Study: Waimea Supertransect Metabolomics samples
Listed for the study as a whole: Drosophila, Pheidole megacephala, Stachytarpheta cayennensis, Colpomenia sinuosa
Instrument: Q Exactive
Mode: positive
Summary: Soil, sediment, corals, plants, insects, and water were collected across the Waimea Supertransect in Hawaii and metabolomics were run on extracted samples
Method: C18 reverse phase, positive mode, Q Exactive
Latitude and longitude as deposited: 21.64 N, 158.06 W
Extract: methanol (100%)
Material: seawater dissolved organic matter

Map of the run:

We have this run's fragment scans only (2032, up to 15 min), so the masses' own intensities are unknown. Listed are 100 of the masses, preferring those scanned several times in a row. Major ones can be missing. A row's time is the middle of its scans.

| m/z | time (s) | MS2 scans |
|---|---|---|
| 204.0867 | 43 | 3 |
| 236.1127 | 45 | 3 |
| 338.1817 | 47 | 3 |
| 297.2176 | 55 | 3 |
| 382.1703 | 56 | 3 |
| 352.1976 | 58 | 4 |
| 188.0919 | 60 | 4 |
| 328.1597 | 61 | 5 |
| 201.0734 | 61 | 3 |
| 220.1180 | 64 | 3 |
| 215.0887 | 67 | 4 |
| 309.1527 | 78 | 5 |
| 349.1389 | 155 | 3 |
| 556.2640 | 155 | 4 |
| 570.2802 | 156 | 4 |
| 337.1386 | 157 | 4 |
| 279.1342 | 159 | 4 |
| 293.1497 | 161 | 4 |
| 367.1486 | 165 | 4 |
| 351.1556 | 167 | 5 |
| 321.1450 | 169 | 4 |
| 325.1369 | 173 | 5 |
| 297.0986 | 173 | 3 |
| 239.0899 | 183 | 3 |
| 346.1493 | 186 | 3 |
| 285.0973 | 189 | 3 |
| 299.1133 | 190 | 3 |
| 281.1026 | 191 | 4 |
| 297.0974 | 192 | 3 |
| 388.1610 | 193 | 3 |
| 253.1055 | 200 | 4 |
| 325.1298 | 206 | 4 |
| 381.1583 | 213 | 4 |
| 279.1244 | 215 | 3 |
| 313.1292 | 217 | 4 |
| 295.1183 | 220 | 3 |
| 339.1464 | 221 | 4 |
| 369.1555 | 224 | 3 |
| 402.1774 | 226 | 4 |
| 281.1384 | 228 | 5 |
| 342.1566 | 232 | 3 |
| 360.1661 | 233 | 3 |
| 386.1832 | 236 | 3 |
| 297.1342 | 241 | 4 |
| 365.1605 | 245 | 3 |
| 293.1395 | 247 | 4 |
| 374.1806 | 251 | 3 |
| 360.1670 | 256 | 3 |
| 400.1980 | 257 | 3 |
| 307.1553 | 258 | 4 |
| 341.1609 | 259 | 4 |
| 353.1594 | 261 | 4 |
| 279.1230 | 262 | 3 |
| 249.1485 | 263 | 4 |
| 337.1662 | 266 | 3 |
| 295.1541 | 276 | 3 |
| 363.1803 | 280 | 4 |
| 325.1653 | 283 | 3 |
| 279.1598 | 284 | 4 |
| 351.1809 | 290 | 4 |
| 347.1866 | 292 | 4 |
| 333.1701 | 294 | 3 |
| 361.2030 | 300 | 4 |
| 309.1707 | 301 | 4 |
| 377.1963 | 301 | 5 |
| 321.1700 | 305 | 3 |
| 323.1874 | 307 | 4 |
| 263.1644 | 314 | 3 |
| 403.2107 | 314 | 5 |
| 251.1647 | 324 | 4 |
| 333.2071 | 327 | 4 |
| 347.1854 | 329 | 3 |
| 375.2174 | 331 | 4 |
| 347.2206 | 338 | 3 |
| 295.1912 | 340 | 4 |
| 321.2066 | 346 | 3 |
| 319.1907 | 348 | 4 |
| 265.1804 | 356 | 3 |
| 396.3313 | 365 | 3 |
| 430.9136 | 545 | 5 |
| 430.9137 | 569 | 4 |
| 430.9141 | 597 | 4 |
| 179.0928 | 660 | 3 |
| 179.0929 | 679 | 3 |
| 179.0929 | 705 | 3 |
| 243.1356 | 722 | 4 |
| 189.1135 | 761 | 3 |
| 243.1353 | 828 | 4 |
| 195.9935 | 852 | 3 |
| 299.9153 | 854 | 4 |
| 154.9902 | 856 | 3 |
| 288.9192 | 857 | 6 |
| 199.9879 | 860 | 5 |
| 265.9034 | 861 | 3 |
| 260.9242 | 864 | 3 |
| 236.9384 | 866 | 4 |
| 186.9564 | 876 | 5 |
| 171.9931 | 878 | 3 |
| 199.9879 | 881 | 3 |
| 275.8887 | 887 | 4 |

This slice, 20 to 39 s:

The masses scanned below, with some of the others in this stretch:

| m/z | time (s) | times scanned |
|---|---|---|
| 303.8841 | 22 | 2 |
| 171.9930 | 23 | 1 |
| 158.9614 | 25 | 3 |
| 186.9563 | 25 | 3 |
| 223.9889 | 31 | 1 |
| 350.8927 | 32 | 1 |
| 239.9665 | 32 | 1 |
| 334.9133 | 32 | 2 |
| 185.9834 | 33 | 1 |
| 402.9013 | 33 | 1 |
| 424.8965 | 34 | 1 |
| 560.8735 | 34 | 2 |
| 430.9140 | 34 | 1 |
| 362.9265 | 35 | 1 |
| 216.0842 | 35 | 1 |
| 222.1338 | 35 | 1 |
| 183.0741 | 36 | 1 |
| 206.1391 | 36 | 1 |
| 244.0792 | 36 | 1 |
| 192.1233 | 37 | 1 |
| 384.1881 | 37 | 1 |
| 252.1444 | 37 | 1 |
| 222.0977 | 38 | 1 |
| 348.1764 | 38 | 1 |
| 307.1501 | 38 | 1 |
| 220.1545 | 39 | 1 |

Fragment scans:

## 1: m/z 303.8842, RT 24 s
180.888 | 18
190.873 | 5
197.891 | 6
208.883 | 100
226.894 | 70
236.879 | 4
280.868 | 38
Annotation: Reads as inorganic or metal-containing ion.

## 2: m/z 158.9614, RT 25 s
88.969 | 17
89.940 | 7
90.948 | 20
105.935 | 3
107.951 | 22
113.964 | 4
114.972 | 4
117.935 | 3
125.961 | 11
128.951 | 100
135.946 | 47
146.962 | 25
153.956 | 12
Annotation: Reads as salt cluster ion.

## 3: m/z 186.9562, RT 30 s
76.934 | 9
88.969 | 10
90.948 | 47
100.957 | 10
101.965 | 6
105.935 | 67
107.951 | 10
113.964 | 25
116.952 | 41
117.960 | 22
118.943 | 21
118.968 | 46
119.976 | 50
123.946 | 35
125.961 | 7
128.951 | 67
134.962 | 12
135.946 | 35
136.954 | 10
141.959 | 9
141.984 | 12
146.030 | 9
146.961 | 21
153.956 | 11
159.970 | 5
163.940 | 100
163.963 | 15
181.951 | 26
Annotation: Reads as inorganic or metal-containing ion.

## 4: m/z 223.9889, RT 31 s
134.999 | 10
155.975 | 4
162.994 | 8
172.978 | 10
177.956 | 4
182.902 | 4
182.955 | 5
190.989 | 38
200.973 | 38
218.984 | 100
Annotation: Reads as metal adduct ion.

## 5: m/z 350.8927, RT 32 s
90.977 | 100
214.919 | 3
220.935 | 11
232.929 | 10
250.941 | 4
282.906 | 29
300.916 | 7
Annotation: Reads as inorganic or metal-containing ion.

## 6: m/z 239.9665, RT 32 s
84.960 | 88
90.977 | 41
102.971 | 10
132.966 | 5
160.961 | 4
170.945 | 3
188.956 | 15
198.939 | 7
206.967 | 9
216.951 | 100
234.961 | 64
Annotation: Reads as inorganic or metal-containing ion.

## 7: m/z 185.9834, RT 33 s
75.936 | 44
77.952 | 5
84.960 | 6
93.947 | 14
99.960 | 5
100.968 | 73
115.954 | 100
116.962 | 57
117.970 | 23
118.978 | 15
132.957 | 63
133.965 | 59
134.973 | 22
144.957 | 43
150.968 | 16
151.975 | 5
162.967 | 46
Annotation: Reads as inorganic or metal-containing ion.

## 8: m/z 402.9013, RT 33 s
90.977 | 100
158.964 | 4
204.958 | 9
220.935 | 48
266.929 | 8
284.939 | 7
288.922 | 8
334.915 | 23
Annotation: Reads as inorganic or metal-containing ion.

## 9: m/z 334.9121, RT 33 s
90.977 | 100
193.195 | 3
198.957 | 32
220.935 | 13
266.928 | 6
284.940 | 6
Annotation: Reads as inorganic or metal-containing ion.

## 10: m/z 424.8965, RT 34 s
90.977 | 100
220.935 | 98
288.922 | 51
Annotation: Reads as inorganic or metal-containing ion. A better scan would help confirm this.

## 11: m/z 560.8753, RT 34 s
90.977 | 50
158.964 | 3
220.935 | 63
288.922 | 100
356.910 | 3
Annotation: Reads as inorganic or metal-containing ion.

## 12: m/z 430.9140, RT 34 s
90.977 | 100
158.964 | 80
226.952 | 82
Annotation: Reads as salt cluster ion.

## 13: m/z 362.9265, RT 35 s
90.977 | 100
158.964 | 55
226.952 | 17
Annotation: Reads as salt cluster ion.

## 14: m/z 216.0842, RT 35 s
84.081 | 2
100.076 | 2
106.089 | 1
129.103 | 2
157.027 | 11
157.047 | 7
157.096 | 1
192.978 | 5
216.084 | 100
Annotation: Tentative composition C7H15NNaO5+. Another ion of the same compound would help confirm this.

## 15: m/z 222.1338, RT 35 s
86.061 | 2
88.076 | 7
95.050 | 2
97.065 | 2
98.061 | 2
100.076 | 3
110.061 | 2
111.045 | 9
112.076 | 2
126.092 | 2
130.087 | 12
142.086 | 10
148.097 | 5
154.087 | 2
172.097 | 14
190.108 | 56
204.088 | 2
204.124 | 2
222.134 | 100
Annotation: Assigned ions: 190.108 C8H16NO4+, 172.097 C8H14NO3+, 142.086 C7H12NO2+, 130.087 C6H12NO2+, 111.045 C6H7O2+, 88.076 C4H10NO+. Composition C9H20NO5+; not identified further. Class: Organooxygen compounds.

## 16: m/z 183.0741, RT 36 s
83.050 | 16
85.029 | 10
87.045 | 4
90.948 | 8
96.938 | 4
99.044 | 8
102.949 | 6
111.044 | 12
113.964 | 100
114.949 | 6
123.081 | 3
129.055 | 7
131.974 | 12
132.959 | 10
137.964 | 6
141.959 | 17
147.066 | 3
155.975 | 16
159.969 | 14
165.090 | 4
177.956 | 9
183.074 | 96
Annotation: By mass alone: 85.029 C4H5O2+, 83.050 C5H7O+.

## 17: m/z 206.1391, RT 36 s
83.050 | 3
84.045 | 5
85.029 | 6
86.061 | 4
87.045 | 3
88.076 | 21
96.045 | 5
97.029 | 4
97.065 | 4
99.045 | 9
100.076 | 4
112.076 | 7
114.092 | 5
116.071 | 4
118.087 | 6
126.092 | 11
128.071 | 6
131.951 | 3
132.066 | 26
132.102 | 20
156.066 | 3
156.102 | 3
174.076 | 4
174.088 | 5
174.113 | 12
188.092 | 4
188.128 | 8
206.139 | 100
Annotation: Fragments: 174.113 C8H16NO3+, 132.102 C6H14NO2+, 132.066 C5H10NO3+, 126.092 C7H12NO+, 99.045 C5H7O2+, 88.076 C4H10NO+. Composition C9H20NO4+; not identified further.

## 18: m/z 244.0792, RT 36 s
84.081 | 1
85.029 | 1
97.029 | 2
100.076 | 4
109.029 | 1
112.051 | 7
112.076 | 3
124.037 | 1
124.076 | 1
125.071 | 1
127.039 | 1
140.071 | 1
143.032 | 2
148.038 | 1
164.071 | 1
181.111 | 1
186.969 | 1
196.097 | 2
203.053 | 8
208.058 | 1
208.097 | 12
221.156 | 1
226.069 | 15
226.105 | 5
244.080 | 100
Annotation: Losses from the precursor: H2O to 226.069. Fragment formulas: 226.069 C8H13NNaO5+, 203.053 C6H12NaO6+, 143.032 C4H8NaO4+, 112.076 C6H10NO+, 100.076 C5H10NO+, 97.029 C5H5O2+. Likely formula C8H15NO6 ([M+Na]+, ion C8H15NNaO6+).

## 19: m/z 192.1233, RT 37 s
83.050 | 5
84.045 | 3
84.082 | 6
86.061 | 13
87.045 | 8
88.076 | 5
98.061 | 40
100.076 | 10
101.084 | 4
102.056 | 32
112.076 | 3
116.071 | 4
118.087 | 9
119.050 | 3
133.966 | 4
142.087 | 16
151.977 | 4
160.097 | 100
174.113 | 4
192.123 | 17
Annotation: Fragment formulas: 160.097 C7H14NO3+, 142.087 C7H12NO2+, 102.056 C4H8NO2+, 100.076 C5H10NO+, 98.061 C5H8NO+, 86.061 C4H8NO+. Composition C8H18NO4+; not identified further.

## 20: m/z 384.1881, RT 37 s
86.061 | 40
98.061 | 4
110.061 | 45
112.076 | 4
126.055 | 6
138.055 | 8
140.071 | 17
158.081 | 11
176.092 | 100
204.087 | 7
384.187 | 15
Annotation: By mass alone: 86.061 C4H8NO+. Tentative formulas, best first: C15H30NO10+ 0.33.

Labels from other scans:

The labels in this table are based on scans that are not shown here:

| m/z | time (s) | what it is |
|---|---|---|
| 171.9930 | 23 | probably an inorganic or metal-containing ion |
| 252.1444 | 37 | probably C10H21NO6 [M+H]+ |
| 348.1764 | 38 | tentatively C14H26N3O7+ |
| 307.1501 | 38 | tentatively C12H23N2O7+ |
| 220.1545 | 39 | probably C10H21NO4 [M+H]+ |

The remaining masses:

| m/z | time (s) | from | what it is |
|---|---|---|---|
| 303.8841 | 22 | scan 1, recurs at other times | probably an inorganic or metal-containing ion (perhaps background, or a peak's tail) |
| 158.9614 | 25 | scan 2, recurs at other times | probably a salt cluster ion (perhaps background, or a peak's tail) |
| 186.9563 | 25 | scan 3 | probably an inorganic or metal-containing ion |
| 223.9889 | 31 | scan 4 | probably a metal adduct ion |
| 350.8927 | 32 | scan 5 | probably an inorganic or metal-containing ion |
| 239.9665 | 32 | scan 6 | probably an inorganic or metal-containing ion |
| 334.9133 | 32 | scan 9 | probably an inorganic or metal-containing ion |
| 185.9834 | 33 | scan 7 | probably an inorganic or metal-containing ion |
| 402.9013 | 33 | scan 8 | probably an inorganic or metal-containing ion |
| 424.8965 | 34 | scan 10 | probably an inorganic or metal-containing ion |
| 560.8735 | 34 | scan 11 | probably an inorganic or metal-containing ion |
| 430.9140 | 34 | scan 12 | probably a salt cluster ion |
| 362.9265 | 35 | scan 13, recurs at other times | probably a salt cluster ion (perhaps background, or a peak's tail) |
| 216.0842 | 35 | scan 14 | tentatively C7H15NNaO5+ |
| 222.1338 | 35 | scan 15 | C9H20NO5+ |
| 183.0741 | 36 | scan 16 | no label |
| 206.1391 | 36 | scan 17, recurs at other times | C9H20NO4+ (perhaps background, or a peak's tail) |
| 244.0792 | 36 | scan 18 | probably C8H15NO6 [M+Na]+ |
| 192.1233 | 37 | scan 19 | C8H18NO4+ |
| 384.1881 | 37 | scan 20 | no label |
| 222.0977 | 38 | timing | probably [M+H]+ of the molecule that gives 244.0792 (C8H15NO6) |

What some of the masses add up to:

- At 36 s, 2 masses probably come from one molecule, C8H15NO6: 244.0792 [M+Na]+ and 222.0977 [M+H]+.